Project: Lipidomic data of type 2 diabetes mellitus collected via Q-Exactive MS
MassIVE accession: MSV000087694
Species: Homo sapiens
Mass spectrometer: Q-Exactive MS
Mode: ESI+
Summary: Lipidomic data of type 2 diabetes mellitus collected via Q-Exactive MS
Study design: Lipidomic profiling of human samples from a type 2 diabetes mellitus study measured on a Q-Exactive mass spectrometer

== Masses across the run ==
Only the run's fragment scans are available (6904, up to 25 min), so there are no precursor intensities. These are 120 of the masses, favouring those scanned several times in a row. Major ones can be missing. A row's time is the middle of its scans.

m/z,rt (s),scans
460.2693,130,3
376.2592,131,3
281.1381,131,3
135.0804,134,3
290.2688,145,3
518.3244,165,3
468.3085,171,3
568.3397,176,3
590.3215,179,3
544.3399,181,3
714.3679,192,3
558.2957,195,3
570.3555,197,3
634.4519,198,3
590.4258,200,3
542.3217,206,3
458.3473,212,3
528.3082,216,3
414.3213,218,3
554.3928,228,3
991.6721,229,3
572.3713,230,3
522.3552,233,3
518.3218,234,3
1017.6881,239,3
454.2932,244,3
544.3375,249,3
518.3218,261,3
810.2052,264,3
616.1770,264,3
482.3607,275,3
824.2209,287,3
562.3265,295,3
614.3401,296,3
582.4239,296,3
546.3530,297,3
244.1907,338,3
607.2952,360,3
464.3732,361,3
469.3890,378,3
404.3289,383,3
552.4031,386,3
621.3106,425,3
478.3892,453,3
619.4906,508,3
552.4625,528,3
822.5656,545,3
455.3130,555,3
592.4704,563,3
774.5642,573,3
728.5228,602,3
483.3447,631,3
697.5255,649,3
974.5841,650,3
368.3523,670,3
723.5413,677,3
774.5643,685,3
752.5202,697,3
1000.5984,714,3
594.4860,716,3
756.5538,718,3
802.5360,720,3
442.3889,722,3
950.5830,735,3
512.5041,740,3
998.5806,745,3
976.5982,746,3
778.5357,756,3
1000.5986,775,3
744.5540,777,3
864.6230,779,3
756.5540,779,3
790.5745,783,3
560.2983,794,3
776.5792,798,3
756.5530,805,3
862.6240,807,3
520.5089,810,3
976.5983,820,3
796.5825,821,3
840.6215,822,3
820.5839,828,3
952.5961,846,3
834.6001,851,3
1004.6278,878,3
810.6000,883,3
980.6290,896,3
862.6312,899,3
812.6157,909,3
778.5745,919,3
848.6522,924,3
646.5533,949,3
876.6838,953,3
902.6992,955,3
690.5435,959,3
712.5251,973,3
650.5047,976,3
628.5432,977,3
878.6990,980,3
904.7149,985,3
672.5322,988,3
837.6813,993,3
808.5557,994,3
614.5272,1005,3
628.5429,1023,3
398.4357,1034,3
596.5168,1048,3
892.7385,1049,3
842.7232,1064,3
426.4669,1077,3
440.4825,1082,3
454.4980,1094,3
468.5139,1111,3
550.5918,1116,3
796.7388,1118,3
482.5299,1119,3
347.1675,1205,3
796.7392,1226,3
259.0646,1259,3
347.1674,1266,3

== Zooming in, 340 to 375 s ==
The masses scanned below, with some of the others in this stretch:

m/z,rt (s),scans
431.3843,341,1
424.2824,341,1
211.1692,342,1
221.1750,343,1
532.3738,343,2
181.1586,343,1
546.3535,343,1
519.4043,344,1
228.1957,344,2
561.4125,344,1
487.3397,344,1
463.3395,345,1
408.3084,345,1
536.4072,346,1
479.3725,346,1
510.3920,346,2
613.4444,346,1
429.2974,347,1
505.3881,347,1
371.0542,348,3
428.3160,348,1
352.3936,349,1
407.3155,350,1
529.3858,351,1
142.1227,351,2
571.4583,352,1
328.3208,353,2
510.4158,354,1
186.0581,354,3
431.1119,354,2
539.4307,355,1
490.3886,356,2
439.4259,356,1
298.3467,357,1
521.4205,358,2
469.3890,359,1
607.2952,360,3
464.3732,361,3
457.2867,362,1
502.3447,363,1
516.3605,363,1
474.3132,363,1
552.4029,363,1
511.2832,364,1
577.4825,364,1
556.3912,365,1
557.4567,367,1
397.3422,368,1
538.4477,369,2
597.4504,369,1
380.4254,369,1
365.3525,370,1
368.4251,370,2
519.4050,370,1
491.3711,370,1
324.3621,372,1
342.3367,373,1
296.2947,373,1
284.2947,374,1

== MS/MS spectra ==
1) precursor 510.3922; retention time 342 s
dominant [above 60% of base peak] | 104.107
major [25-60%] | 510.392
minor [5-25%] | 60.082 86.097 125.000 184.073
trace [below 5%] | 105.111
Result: C26H56NO6P, seen as [M+H]+: LPC O-18:0.
Assigned peaks:
  510.392 C26H57NO6P+ precursor
  184.073 C5H15NO4P+
  125.000 C2H6O4P+
  104.107 C5H14NO+
  86.097 C5H12N+
  60.082 C3H10N+

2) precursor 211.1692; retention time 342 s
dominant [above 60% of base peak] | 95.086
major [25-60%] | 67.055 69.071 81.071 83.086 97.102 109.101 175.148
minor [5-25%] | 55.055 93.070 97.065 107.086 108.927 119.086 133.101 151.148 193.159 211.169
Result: The ion is C13H23O2+. Estimated probability 1.00.
Assigned peaks:
  211.169 C13H23O2+ precursor
  193.159 C13H21O+ (loss of H2O)
  175.148 C13H19+ (loss of 2 H2O)
  151.148 C11H19+ (loss of C2H4O2)
  133.101 C10H13+
  109.101 C8H13+ (loss of C5H10O2)
  107.086 C8H11+ (loss of C5H12O2)
  97.102 C7H13+ (loss of C6H10O2)
  97.065 C6H9O+ (loss of C7H14O)
  95.086 C7H11+ (loss of C6H12O2)
  93.070 C7H9+ (loss of C6H14O2)
  83.086 C6H11+ (loss of C7H12O2)
  81.071 C6H9+ (loss of C7H14O2)
  69.071 C5H9+ (loss of C8H14O2)
  67.055 C5H7+ (loss of C8H16O2)
  55.055 C4H7+ (loss of C9H16O2)

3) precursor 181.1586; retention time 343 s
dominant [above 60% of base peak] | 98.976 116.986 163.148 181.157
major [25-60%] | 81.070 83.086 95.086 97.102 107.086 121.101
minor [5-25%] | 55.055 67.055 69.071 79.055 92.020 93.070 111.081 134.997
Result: Mass differences fit H2O to 163.148. Low-mass fragments fit 121.101 C9H13+, 111.081 C7H11O+, 107.086 C8H11+, 97.102 C7H13+, 95.086 C7H11+, 93.070 C7H9+, 83.086 C6H11+, 81.070 C6H9+, 79.055 C6H7+, 69.071 C5H9+, 67.055 C5H7+.

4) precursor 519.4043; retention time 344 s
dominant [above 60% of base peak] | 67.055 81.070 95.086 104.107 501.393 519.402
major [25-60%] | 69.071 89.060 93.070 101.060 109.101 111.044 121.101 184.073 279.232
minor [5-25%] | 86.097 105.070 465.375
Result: Mass differences fit 3 H2O to 465.375. Low-mass fragments fit 121.101 C9H13+, 111.044 C6H7O2+, 109.101 C8H13+, 105.070 C8H9+, 104.107 C5H14NO+, 101.060 C5H9O2+, 95.086 C7H11+, 93.070 C7H9+, 89.060 C4H9O2+, 86.097 C5H12N+, 81.070 C6H9+, 69.071 C5H9+, 67.055 C5H7+. Commonly read as 104.107 (choline), 89.060 (polyethylene glycol unit), though other structures fit.

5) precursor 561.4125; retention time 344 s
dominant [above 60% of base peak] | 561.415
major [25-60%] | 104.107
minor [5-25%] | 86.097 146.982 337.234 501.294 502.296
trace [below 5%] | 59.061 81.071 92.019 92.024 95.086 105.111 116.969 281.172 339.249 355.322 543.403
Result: Low-mass fragments fit 104.107 C5H14NO+, 86.097 C5H12N+. Commonly read as 104.107 (choline), 86.097 (leucine or isoleucine immonium), though other structures fit.

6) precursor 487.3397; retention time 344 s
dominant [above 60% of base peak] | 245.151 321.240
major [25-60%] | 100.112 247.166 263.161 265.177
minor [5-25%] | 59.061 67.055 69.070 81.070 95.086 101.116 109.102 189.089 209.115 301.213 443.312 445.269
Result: Low-mass fragments fit 109.102 C8H13+, 100.112 C6H14N+, 95.086 C7H11+, 81.070 C6H9+, 69.070 C5H9+, 59.061 C2H7N2+.

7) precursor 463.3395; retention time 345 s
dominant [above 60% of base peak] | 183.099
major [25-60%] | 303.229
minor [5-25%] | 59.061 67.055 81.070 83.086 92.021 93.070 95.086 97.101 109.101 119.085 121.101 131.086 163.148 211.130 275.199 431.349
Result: Low-mass fragments fit 131.086 C10H11+, 121.101 C9H13+, 119.085 C9H11+, 109.101 C8H13+, 97.101 C7H13+, 95.086 C7H11+, 93.070 C7H9+, 83.086 C6H11+, 81.070 C6H9+, 67.055 C5H7+.

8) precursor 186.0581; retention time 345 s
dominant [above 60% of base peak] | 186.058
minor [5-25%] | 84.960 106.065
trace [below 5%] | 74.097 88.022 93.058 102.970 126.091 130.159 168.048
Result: Best ion formula, uncertain: C8H12NO2S+. Estimated probability 0.62.
Assigned peaks:
  186.058 C8H12NO2S+ precursor
  168.048 C8H10NOS+ (loss of H2O)
  126.091 C7H12NO+ (loss of COS)
  106.065 C7H8N+ (loss of CH4O2S)
  93.058 C6H7N+•
  88.022 C3H6NS+ (loss of C5H6O2)

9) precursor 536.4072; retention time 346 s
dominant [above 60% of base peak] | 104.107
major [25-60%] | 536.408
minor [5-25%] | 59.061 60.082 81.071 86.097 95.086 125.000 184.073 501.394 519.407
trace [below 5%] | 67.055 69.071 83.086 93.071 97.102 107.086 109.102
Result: Likely the lipid LPC O-20:1 (C28H58NO6P, [M+H]+). Estimated probability 0.83.
Assigned peaks:
  536.408 C28H59NO6P+ precursor
  184.073 C5H15NO4P+
  125.000 C2H6O4P+
  104.107 C5H14NO+
  95.086 C7H11+
  86.097 C5H12N+
  81.071 C6H9+
  67.055 C5H7+
  60.082 C3H10N+

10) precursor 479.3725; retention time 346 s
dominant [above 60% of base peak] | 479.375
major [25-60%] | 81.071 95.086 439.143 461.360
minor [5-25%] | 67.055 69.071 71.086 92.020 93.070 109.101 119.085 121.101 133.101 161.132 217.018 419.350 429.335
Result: Best ion formula, uncertain: C29H51O5+. Another ion of the same compound would help confirm this. Estimated probability 0.58.
Assigned peaks:
  479.375 C29H51O5+ precursor
  161.132 C12H17+
  133.101 C10H13+
  121.101 C9H13+
  119.085 C9H11+
  109.101 C8H13+
  95.086 C7H11+
  93.070 C7H9+
  81.071 C6H9+
  71.086 C5H11+
  69.071 C5H9+
  67.055 C5H7+

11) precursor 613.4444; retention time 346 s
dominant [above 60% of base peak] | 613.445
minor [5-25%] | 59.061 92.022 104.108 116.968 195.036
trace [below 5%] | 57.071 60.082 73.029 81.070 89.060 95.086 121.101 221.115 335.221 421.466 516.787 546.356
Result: Best ion formula, uncertain: C36H62NaO6+. Another ion of the same compound would help confirm this.

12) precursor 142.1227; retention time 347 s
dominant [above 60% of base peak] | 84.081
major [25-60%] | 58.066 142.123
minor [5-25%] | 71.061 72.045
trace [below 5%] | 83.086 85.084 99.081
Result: Likely formula C8H15NO ([M+H]+, ion C8H16NO+). Estimated probability 0.72.
Assigned peaks:
  142.123 C8H16NO+ precursor
  84.081 C5H10N+ (loss of C3H6O)
  72.045 C3H6NO+ (loss of C5H10)
  58.066 C3H8N+ (loss of C5H8O)

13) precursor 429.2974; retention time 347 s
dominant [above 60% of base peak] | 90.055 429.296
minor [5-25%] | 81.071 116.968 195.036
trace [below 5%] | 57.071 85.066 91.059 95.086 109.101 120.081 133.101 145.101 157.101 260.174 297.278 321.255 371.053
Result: Low-mass fragments fit 90.055 C3H8NO2+, 85.066 C5H9O+, 81.071 C6H9+.

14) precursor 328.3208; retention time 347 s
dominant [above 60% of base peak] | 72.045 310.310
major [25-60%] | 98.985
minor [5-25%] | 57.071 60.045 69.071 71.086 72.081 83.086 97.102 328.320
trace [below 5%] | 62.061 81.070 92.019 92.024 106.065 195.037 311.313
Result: Likely formula C20H41NO2 ([M+H]+, ion C20H42NO2+). Estimated probability 0.95.
Assigned peaks:
  328.320 C20H42NO2+ precursor
  97.102 C7H13+
  83.086 C6H11+
  72.081 C4H10N+
  72.045 C3H6NO+
  71.086 C5H11+
  69.071 C5H9+
  62.061 C2H8NO+
  60.045 C2H6NO+
  57.071 C4H9+

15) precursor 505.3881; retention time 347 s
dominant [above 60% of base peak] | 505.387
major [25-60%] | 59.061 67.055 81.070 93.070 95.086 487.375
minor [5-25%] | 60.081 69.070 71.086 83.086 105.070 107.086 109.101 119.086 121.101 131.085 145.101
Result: Low-mass fragments fit 121.101 C9H13+, 119.086 C9H11+, 109.101 C8H13+, 107.086 C8H11+, 105.070 C8H9+, 95.086 C7H11+, 93.070 C7H9+, 83.086 C6H11+, 81.070 C6H9+, 71.086 C5H11+, 69.070 C5H9+, 67.055 C5H7+, 60.081 C3H10N+.

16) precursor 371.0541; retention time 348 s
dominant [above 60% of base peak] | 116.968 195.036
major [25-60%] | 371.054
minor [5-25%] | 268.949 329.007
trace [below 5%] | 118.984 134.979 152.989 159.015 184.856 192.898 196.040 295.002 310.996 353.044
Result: Reads as metal adduct ion. Estimated probability 0.78.

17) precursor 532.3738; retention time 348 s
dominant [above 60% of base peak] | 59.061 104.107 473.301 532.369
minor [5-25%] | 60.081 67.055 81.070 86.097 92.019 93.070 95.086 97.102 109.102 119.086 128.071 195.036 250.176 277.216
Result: Comes out with scan 1, and together they fit one molecule, C26H56NO6P, as [M+H]+ there and [M+Na]+ here. Without that clue: Mass differences fit C3H9N to 473.301. Low-mass fragments fit 128.071 C6H10NO2+, 119.086 C9H11+, 109.102 C8H13+, 104.107 C5H14NO+, 97.102 C7H13+, 95.086 C7H11+, 93.070 C7H9+, 86.097 C5H12N+, 81.070 C6H9+, 67.055 C5H7+, 60.081 C3H10N+. Commonly read as 104.107 (choline), 86.097 (leucine or isoleucine immonium), though other structures fit.

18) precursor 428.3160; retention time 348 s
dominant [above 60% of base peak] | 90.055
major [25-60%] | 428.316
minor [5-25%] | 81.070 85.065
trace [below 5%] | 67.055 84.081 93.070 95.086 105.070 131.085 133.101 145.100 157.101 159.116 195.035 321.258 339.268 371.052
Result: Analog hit: Val-HDCA | CC(C)C(NC(=O)CCC(C)C1CCC2C3CC(O)C4CC(O)CCC4(C)C3CCC12C)C(=O)O | [M+H-2H2O]+ | delta -28.0313 | -C2H4. 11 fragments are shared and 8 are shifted. That gives C27H42NO3+. Treat the relationship as a lead only.
Assigned peaks:
  428.316 C27H42NO3+ precursor
  339.268 C24H35O+ (loss of C3H7NO2)
  321.258 C24H33+ (loss of C3H9NO3)
  157.101 C12H13+
  133.101 C10H13+
  131.085 C10H11+
  105.070 C8H9+
  95.086 C7H11+
  93.070 C7H9+
  90.055 C3H8NO2+
  85.065 C5H9O+
  81.070 C6H9+
  67.055 C5H7+

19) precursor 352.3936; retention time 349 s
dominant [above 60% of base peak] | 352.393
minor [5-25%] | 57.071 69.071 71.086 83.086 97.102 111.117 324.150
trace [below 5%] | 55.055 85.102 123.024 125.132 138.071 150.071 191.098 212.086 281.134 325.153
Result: Best ion formula, uncertain: C24H50N+. Estimated probability 0.61.
Assigned peaks:
  352.393 C24H50N+ precursor
  125.132 C9H17+
  111.117 C8H15+
  97.102 C7H13+
  85.102 C6H13+
  83.086 C6H11+
  71.086 C5H11+
  69.071 C5H9+
  57.071 C4H9+
  55.055 C4H7+

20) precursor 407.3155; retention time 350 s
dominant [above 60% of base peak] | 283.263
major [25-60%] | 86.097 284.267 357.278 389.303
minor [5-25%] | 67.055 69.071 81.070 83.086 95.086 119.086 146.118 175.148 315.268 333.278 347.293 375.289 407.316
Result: Low-mass fragments fit 146.118 C7H16NO2+, 119.086 C9H11+, 95.086 C7H11+, 86.097 C5H12N+, 83.086 C6H11+, 81.070 C6H9+, 69.071 C5H9+, 67.055 C5H7+. Commonly read as 86.097 (leucine or isoleucine immonium), though other structures fit.

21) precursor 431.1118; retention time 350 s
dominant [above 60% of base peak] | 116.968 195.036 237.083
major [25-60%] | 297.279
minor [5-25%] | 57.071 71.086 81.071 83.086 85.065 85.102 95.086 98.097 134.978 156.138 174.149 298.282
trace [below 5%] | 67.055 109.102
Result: Low-mass fragments fit 156.138 C9H18NO+, 98.097 C6H12N+, 95.086 C7H11+, 85.102 C6H13+, 85.065 C5H9O+, 83.086 C6H11+, 81.071 C6H9+, 71.086 C5H11+.

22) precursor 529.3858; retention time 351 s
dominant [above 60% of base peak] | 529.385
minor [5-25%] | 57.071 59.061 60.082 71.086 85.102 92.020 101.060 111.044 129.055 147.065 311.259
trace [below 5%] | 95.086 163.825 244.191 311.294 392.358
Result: Low-mass fragments fit 129.055 C6H9O3+, 111.044 C6H7O2+, 101.060 C5H9O2+, 95.086 C7H11+, 85.102 C6H13+.

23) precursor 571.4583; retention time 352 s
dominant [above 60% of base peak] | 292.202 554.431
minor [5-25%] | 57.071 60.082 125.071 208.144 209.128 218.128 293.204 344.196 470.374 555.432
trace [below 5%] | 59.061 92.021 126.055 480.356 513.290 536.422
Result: Best ion formula, uncertain: C34H59N4O3+.

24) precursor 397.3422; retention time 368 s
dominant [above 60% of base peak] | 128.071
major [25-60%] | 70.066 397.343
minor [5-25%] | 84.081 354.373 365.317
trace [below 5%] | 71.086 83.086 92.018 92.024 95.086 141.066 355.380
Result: Best ion formula, uncertain: C23H45N2O3+. Estimated probability 0.70.
Assigned peaks:
  397.343 C23H45N2O3+ precursor
  365.317 C22H41N2O2+ (loss of CH4O)
  128.071 C6H10NO2+
  84.081 C5H10N+
  70.066 C4H8N+

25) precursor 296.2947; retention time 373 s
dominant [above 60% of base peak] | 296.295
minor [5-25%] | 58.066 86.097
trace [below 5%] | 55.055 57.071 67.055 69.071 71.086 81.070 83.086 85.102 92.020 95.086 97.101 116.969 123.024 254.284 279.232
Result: The ion is C19H38NO+. Estimated probability 0.96.
Assigned peaks:
  296.295 C19H38NO+ precursor
  254.284 C17H36N+ (loss of C2H2O)
  97.101 C7H13+ (loss of C12H25NO)
  95.086 C7H11+
  86.097 C5H12N+
  85.102 C6H13+
  83.086 C6H11+
  81.070 C6H9+
  71.086 C5H11+
  69.071 C5H9+
  67.055 C5H7+
  58.066 C3H8N+
  57.071 C4H9+
  55.055 C4H7+

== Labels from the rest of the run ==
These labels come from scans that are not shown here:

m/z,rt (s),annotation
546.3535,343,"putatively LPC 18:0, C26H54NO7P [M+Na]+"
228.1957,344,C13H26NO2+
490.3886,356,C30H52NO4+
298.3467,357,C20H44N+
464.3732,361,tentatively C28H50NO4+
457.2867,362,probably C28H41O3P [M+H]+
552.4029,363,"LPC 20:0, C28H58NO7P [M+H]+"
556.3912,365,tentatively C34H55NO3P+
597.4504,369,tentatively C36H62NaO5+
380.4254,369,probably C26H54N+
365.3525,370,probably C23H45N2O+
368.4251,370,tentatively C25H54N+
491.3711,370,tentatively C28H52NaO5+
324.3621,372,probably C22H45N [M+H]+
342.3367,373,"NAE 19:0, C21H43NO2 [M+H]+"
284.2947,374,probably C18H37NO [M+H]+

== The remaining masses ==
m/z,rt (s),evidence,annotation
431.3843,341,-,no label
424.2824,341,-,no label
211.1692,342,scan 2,C13H23O2+
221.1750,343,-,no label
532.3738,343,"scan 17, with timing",probably [M+Na]+ of the molecule that gives 510.3920 (putatively LPC O-18:0)
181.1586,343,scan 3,no label
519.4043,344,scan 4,no label
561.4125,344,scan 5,no label
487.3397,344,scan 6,no label
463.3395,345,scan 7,no label
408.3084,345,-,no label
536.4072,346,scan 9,"likely LPC O-20:1, C28H58NO6P [M+H]+"
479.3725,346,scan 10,tentatively C29H51O5+
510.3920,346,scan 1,"putatively LPC O-18:0, C26H56NO6P [M+H]+"
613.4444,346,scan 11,tentatively C36H62NaO6+
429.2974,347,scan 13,no label
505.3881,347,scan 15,no label
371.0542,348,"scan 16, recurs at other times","probably a metal adduct ion (perhaps background, or a peak's tail)"
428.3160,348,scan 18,C27H42NO3+
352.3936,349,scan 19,tentatively C24H50N+
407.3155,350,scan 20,no label
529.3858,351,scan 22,no label
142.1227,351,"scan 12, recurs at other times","probably C8H15NO [M+H]+ (perhaps background, or a peak's tail)"
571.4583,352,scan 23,tentatively C34H59N4O3+
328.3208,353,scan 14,probably C20H41NO2 [M+H]+
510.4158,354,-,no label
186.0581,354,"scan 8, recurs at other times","tentatively C8H12NO2S+ (perhaps background, or a peak's tail)"
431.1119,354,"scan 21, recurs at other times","no label (perhaps background, or a peak's tail)"
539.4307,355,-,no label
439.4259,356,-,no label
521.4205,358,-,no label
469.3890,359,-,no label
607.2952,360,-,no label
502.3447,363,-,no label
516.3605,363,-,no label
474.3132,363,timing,probably [M+NH4]+ of the molecule that gives 457.2867 (C28H41O3P)
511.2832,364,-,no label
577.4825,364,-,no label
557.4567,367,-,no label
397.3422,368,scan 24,tentatively C23H45N2O3+
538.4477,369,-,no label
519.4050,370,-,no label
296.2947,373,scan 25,C19H38NO+

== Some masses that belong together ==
- At 346 s, 2 masses probably come from one molecule, putatively LPC O-18:0 (C26H56NO6P): 510.3920 [M+H]+ and 532.3738 [M+Na]+.
- At 362 s, 2 masses probably come from one molecule, C28H41O3P: 457.2867 [M+H]+ and 474.3132 [M+NH4]+.